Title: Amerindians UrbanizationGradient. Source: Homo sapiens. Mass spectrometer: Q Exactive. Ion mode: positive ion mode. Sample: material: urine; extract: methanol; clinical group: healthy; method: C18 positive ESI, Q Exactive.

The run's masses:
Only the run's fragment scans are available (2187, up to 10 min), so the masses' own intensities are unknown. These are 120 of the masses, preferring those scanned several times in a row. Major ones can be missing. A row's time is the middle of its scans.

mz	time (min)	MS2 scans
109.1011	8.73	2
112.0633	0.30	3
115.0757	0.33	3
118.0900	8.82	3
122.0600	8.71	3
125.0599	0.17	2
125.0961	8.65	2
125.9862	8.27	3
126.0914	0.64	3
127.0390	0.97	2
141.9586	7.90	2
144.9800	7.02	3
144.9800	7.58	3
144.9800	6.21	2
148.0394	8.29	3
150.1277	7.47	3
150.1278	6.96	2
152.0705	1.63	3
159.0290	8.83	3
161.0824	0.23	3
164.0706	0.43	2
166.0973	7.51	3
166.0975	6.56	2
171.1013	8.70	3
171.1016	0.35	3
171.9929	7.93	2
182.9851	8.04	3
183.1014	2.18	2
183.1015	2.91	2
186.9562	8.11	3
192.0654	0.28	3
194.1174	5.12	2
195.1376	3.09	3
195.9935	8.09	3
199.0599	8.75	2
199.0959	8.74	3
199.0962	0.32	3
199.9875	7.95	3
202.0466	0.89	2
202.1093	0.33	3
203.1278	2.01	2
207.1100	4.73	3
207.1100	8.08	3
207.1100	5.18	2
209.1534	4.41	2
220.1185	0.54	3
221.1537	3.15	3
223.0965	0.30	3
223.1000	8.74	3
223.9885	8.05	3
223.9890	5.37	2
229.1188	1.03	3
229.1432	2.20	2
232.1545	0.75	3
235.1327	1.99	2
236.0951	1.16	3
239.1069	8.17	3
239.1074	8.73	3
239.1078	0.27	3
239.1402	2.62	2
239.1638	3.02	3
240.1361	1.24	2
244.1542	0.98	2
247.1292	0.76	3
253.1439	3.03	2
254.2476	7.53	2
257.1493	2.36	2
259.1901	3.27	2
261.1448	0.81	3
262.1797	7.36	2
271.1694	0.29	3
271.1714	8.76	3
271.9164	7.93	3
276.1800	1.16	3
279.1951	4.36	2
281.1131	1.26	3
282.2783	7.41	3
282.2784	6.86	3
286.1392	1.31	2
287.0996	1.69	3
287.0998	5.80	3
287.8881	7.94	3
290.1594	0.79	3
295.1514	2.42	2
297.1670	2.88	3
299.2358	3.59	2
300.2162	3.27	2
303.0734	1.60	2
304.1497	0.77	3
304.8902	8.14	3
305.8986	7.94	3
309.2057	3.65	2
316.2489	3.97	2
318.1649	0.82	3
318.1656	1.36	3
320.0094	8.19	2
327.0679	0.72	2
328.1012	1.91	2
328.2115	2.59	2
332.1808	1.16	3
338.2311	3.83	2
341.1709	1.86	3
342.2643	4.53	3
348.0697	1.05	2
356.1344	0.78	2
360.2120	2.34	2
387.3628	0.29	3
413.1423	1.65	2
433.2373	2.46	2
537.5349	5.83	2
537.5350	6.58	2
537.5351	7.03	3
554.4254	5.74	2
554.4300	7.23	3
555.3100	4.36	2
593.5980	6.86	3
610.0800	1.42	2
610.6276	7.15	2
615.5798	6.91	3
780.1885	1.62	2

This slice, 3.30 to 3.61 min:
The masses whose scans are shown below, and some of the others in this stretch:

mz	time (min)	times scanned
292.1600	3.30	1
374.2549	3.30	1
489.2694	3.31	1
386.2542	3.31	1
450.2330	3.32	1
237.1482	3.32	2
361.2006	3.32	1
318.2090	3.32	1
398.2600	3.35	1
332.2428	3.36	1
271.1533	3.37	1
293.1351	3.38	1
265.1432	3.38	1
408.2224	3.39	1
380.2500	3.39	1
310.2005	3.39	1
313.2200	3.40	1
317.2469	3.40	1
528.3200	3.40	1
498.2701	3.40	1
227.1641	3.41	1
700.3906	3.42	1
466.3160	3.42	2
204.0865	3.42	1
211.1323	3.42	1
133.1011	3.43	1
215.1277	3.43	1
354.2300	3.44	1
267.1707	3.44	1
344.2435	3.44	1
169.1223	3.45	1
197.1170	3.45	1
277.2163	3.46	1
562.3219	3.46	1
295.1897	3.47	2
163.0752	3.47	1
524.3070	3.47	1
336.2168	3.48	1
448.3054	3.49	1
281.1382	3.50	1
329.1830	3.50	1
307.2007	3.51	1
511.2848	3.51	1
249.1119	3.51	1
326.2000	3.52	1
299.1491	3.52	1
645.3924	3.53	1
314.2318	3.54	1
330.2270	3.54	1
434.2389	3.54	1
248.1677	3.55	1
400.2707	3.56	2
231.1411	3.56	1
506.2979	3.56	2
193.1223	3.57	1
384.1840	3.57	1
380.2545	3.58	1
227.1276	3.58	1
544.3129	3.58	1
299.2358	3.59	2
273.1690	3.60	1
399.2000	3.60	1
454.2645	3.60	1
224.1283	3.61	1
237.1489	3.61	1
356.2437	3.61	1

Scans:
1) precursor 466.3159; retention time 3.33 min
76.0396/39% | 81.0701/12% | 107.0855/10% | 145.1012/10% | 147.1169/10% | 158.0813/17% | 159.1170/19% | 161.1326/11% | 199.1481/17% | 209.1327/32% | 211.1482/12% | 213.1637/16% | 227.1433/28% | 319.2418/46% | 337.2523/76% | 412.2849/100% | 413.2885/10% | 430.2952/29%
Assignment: Peaks explained: 412.2849 C26H38NO3+, 337.2523 C24H33O+. [M+H]+ of glycocholic acid (C26H43NO6); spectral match. CC(CCC(O)=NCC(=O)O)C1CCC2C3C(O)CC4CC(O)CCC4(C)C3CC(O)C12C Isomers are not excluded. Belongs to Lipids and lipid-like molecules / Steroids and steroid derivatives.

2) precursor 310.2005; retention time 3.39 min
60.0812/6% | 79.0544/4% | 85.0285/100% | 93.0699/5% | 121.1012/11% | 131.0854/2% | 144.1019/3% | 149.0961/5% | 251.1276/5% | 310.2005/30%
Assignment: Assigned product ions: 121.1012 C9H13+, 85.0285 C4H5O2+, 60.0812 C3H10N+. acylcarnitine; CAR 10:3; C17H27NO4; [M+H]+. The chain is known only by its carbons and double bonds.

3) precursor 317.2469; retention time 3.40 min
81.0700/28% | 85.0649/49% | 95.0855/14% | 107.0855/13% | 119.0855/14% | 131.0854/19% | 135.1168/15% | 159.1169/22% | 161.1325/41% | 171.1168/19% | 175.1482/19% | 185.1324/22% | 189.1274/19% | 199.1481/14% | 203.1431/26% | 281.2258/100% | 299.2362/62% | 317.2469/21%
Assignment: Neutral losses: H2O (water) to 299.2362, H4O2 (two waters) to 281.2258. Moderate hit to pregnenolone, CC(=O)C1CCC2C3CC=C4CC(O)CCC4(C)C3CCC12C; C21H32O2 as [M+H]+. The formula is firmer than the structure. Class: Lipids and lipid-like molecules / Steroids and steroid derivatives.

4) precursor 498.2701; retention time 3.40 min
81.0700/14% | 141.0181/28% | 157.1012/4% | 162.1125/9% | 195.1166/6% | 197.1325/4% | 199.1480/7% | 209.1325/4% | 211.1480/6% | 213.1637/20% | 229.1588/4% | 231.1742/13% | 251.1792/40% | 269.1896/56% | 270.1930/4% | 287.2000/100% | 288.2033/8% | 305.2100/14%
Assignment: Assigned ions: 287.2000 C19H27O2+, 269.1896 C19H25O+, 251.1792 C19H23+. C25H40NO9+; most likely C25H36O9 as [M+NH4]+. No structure assigned. Class: Steroids and steroid derivatives.
Structure candidates for C25H36O9 [M+NH4]+, most likely first:
11-Oxo-androsterone glucuronide, CC12CC(=O)C3C(CCC4CC(OC5OC(C(=O)O)C(O)C(O)C5O)CCC43C)C1CCC2=O, p=10%
none of these, p=90%

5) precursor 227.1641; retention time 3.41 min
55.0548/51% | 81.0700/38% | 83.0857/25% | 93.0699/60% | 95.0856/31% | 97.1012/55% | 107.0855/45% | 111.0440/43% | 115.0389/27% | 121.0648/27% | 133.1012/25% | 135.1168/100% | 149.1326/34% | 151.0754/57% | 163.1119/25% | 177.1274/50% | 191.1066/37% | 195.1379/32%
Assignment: Fragments: 135.1168 C10H15+, 93.0699 C7H9+. Ion formula C13H23O3+; adduct and structure open.

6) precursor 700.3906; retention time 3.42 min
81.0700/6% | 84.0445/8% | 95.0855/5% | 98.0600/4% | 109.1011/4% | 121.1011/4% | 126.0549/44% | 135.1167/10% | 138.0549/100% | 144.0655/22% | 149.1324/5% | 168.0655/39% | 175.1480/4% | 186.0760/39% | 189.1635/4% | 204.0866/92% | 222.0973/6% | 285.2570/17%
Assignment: Fragment formulas: 204.0866 C8H14NO5+, 138.0549 C7H8NO2+. Ion formula C35H58NO13+; adduct and structure open. Class: Steroids and steroid derivatives.

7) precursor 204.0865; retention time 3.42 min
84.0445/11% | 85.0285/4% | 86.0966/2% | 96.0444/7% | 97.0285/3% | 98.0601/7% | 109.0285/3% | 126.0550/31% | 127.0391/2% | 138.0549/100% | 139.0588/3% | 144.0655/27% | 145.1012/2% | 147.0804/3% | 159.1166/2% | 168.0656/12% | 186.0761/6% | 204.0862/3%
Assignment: Fragments: 138.0549 C7H8NO2+, 126.0550 C6H8NO2+. Ion formula C8H14NO5+; adduct and structure open. Class: Organooxygen compounds.

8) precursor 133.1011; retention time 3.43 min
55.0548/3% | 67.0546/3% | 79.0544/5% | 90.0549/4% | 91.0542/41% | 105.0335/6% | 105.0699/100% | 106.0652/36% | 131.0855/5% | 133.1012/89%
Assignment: Assigned product ions: 105.0699 C8H9+, 91.0542 C7H7+, 79.0544 C6H7+. Ion formula C10H13+; adduct and structure open.

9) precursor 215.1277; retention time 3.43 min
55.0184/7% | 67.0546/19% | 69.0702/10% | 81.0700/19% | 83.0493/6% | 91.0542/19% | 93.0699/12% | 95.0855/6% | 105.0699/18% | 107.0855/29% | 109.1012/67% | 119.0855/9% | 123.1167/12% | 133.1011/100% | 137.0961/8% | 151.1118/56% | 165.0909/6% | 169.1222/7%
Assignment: Assigned ions: 151.1118 C10H15O+, 133.1011 C10H13+, 109.1012 C8H13+, 107.0855 C8H11+, 91.0542 C7H7+, 81.0700 C6H9+. C11H19O4+; most likely C11H18O4 as [M+H]+. No structure assigned.

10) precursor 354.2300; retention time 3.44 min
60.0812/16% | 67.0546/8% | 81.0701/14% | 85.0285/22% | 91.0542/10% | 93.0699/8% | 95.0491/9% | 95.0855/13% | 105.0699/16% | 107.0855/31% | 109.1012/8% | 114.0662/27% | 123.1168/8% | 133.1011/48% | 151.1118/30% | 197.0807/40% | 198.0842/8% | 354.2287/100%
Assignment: Fragment formulas: 197.0807 C10H13O4+, 133.1011 C10H13+. C19H32NO5+; most likely C19H31NO5 as [M+H]+. No structure assigned. Class: Fatty Acyls.
Structure candidates for C19H31NO5 [M+H]+, most likely first:
CCC=CCC1C(=O)CCC1CC(=O)OC(CC(=O)[O-])C[N+](C)(C)C (in silico), p=18%
none of these, p=82%

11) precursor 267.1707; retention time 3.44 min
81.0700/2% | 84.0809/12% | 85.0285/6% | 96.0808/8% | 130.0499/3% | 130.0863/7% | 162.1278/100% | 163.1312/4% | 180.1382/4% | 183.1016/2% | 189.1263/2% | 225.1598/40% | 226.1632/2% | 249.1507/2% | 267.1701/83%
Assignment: Assigned product ions: 225.1598 C12H21N2O2+, 162.1278 C11H16N+. C14H23N2O3+; most likely C14H22N2O3 as [M+H]+. No structure assigned. Class: Carboxylic acids and derivatives.
Structure candidates for C14H22N2O3 [M+H]+, most likely first:
CC(=O)NC(CCCCn1c(C)ccc1C)C(=O)O (in silico), p=19%
none of these, p=81%

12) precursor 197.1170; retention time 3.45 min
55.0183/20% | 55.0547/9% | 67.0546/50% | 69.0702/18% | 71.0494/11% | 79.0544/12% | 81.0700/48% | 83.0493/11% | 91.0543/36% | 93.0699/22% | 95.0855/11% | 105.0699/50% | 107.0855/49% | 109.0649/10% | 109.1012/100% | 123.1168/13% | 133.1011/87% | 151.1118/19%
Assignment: Elutes with scan 9, and together they fit one molecule, C11H18O4, as [M+H]+ there and [M+H-H2O]+ here. The ion is then C11H17O3+.

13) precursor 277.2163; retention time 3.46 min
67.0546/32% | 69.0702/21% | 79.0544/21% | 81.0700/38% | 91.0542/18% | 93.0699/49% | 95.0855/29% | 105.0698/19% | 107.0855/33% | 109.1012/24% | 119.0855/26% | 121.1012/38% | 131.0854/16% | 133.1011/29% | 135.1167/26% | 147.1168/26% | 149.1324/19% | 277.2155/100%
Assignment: Assigned product ions: 121.1012 C9H13+, 93.0699 C7H9+, 81.0700 C6H9+. Ion formula C18H29O2+; adduct and structure open.

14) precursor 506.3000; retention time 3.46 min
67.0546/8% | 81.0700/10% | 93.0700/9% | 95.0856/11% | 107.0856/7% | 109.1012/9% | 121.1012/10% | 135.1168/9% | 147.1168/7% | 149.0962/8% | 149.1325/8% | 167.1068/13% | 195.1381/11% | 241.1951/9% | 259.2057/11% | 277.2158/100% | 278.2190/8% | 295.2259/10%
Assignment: Low-mass fragments fit 121.1012 C9H13+, 109.1012 C8H13+, 95.0856 C7H11+, 93.0700 C7H9+, 81.0700 C6H9+.

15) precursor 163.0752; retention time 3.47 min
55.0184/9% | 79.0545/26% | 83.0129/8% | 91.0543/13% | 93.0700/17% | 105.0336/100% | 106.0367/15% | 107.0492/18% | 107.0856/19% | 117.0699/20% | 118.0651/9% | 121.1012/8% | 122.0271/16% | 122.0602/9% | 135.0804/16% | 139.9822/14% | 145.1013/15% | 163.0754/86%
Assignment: Peaks explained: 117.0699 C9H9+, 107.0856 C8H11+, 107.0492 C7H7O+, 105.0336 C7H5O+, 93.0700 C7H9+, 79.0545 C6H7+. Ion formula C10H11O2+; adduct and structure open.

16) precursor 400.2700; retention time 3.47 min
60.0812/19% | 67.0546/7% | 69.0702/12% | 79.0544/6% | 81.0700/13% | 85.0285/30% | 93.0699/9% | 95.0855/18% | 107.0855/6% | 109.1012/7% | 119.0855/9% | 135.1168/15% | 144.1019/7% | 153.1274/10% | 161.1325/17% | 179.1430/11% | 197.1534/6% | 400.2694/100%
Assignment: Fragments: 95.0855 C7H11+, 85.0285 C4H5O2+, 60.0812 C3H10N+. acylcarnitine; CAR 14:2;O2; C21H37NO6; [M+H]+.

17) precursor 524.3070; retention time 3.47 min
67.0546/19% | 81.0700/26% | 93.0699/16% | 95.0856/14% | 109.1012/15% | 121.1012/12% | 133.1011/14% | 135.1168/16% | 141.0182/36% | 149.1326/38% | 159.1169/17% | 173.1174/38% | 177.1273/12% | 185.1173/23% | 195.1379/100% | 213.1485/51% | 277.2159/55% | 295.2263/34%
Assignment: C24H46NO11+; most likely C24H42O11 as [M+NH4]+. No structure assigned. Class: Fatty Acyls.

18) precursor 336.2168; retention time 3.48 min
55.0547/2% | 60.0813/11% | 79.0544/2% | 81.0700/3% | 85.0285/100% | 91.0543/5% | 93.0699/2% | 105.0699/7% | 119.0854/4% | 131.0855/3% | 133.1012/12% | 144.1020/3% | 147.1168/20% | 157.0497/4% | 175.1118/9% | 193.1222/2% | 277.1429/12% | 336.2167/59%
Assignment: Assigned product ions: 147.1168 C11H15+, 85.0285 C4H5O2+. Ion formula C19H30NO4+; adduct and structure open. Class: Fatty Acyls.

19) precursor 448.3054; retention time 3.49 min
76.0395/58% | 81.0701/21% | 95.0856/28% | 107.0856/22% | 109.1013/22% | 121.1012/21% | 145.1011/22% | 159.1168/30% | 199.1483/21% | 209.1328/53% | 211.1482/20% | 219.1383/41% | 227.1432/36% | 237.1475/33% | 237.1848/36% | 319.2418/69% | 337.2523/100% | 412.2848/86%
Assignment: Elutes with scan 1, and together they fit one molecule, C26H43NO6, as [M+H]+ there and [M+H-H2O]+ here. That would make the ion C26H42NO5+.

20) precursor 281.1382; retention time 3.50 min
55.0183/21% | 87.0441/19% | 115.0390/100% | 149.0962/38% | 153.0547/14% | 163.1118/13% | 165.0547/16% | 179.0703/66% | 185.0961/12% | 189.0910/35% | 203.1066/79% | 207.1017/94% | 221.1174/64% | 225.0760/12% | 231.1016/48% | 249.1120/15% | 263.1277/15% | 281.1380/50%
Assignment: Assigned product ions: 207.1017 C12H15O3+, 115.0390 C5H7O3+. Ion formula C15H21O5+; adduct and structure open.

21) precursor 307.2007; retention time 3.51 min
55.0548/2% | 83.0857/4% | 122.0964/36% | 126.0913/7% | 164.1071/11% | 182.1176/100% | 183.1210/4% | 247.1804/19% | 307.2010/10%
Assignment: Peaks explained: 182.1176 C10H16NO2+, 122.0964 C8H12N+. Tentative composition C17H27N2O3+.

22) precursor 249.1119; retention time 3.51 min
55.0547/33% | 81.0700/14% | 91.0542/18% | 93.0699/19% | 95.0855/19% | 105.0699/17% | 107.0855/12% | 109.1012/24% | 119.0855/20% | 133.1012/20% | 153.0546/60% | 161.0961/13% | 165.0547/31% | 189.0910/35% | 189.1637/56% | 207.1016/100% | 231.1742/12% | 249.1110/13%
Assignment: Ion formula C14H17O4+; adduct and structure open.

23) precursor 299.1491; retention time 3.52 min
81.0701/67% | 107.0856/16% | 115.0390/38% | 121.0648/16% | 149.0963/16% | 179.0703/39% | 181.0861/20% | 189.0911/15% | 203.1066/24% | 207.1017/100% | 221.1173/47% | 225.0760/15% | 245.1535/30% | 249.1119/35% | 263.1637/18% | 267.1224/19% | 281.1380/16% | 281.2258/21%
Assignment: Peaks explained: 249.1119 C14H17O4+, 221.1173 C13H17O3+, 207.1017 C12H15O3+, 179.0703 C10H11O3+, 115.0390 C5H7O3+, 81.0701 C6H9+. C15H23O6+; most likely C15H22O6 as [M+H]+. No structure assigned.

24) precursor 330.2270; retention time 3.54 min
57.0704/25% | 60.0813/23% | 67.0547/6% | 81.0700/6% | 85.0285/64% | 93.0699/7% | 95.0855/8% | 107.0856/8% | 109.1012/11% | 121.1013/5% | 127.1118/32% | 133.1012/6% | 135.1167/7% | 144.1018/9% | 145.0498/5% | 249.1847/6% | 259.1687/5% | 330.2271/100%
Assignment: acylcarnitine; CAR 10:1;O; C17H31NO5; [M+H]+.

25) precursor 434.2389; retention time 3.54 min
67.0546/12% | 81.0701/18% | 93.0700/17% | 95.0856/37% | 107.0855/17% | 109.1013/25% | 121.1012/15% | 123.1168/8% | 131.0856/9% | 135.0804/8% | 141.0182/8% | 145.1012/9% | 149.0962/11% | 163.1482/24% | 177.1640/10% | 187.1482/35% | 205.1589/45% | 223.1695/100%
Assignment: Fragment formulas: 223.1695 C14H23O2+, 205.1589 C14H21O+. C20H36NO9+; most likely C20H32O9 as [M+NH4]+. No structure assigned.

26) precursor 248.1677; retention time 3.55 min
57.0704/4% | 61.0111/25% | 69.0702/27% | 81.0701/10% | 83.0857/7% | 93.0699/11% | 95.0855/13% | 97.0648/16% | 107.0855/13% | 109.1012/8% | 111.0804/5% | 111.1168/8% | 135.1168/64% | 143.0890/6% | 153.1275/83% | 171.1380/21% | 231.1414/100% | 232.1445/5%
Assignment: Assigned ions: 231.1414 C12H23O2S+, 153.1275 C10H17O+. Ion formula C12H26NO2S+; adduct and structure open.

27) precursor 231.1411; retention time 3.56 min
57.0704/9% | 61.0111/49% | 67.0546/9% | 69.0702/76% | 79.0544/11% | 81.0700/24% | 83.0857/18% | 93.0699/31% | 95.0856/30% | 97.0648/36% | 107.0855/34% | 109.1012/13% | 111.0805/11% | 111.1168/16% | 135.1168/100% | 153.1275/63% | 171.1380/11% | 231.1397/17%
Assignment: Fragments: 135.1168 C10H15+, 69.0702 C5H9+. Ion formula C12H23O2S+; adduct and structure open.

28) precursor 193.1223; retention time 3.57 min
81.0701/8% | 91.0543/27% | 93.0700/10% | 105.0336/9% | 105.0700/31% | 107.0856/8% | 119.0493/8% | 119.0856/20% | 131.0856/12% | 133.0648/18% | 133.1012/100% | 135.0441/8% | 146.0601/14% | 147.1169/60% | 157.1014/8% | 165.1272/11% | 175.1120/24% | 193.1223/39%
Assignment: Peaks explained: 175.1120 C12H15O+, 147.1169 C11H15+, 133.1012 C10H13+, 119.0856 C9H11+, 105.0700 C8H9+, 91.0543 C7H7+. Ion formula C12H17O2+; adduct and structure open.

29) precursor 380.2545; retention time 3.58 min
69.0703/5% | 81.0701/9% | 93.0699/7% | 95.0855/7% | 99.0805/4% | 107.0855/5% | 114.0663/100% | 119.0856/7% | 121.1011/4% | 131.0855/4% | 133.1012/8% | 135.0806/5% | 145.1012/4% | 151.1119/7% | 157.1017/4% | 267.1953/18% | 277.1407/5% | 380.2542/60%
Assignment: Assigned ions: 267.1953 C16H27O3+, 114.0663 C4H8N3O+, 81.0701 C6H9+. Tentative composition C20H34N3O4+.

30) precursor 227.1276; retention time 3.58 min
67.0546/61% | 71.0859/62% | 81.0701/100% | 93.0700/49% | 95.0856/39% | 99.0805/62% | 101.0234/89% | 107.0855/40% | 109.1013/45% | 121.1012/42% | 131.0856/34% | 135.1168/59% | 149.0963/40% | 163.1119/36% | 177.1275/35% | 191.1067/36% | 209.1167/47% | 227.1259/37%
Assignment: Fragment formulas: 101.0234 C4H5O3+, 99.0805 C6H11O+, 81.0701 C6H9+, 71.0859 C5H11+. C12H19O4+; most likely C12H18O4 as [M+H]+. No structure assigned.

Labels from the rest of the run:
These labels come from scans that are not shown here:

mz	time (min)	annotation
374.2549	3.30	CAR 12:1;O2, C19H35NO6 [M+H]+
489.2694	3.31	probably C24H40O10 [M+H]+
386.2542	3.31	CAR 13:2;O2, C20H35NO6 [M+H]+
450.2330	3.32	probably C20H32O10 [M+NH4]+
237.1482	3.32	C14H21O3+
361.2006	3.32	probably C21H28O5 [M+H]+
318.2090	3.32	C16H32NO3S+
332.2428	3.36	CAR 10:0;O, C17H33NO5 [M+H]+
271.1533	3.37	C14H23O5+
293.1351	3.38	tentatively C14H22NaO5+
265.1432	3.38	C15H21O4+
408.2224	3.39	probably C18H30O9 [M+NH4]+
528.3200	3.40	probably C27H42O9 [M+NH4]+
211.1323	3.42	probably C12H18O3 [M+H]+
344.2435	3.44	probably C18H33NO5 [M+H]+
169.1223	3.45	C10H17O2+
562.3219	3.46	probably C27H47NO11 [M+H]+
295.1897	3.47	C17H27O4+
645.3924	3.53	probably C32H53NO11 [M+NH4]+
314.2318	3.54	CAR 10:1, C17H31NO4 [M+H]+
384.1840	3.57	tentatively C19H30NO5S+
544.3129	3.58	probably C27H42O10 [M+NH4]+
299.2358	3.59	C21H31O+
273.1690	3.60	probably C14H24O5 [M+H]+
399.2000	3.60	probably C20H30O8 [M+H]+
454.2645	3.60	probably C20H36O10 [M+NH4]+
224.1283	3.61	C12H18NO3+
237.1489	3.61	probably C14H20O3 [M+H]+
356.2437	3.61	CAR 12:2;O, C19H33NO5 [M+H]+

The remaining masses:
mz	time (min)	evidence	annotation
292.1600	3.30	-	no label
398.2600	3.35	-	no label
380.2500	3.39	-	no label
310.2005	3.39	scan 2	CAR 10:3, C17H27NO4 [M+H]+
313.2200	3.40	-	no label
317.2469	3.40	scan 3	tentatively pregnenolone or an isomer, C21H32O2 [M+H]+
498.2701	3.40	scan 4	probably C25H36O9 [M+NH4]+
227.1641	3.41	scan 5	C13H23O3+
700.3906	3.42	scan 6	C35H58NO13+
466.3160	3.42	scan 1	putatively glycocholic acid, C26H43NO6 [M+H]+
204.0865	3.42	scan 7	C8H14NO5+
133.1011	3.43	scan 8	C10H13+
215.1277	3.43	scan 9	probably C11H18O4 [M+H]+
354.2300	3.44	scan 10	probably C19H31NO5 [M+H]+
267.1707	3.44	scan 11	probably C14H22N2O3 [M+H]+
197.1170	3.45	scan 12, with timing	probably [M+H-H2O]+ of the molecule that gives 215.1277 (C11H18O4)
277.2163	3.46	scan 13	C18H29O2+
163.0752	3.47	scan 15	C10H11O2+
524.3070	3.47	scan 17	probably C24H42O11 [M+NH4]+
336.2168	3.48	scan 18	C19H30NO4+
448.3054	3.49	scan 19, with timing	probably [M+H-H2O]+ of the molecule that gives 466.3160 (putatively glycocholic acid)
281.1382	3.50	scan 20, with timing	probably [M+H-H2O]+ of the molecule that gives 299.1491 (C15H22O6)
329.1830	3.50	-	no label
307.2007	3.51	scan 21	tentatively C17H27N2O3+
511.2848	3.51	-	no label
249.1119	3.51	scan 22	C14H17O4+
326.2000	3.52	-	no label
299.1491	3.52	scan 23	probably C15H22O6 [M+H]+
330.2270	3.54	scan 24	CAR 10:1;O, C17H31NO5 [M+H]+
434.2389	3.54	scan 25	probably C20H32O9 [M+NH4]+
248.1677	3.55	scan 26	C12H26NO2S+
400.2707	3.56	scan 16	CAR 14:2;O2, C21H37NO6 [M+H]+
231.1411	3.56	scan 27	C12H23O2S+
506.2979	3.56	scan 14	no label
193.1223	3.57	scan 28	C12H17O2+
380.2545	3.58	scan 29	tentatively C20H34N3O4+
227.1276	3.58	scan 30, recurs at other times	probably C12H18O4 [M+H]+ (perhaps background, or a peak's tail)

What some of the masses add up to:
- At 3.42 min, 2 masses probably come from one molecule, putatively glycocholic acid (C26H43NO6): 466.3160 [M+H]+ and 448.3054 [M+H-H2O]+.
- At 3.43 min, 2 masses probably come from one molecule, C11H18O4: 215.1277 [M+H]+ and 197.1170 [M+H-H2O]+.
- At 3.52 min, 2 masses probably come from one molecule, C15H22O6: 299.1491 [M+H]+ and 281.1382 [M+H-H2O]+.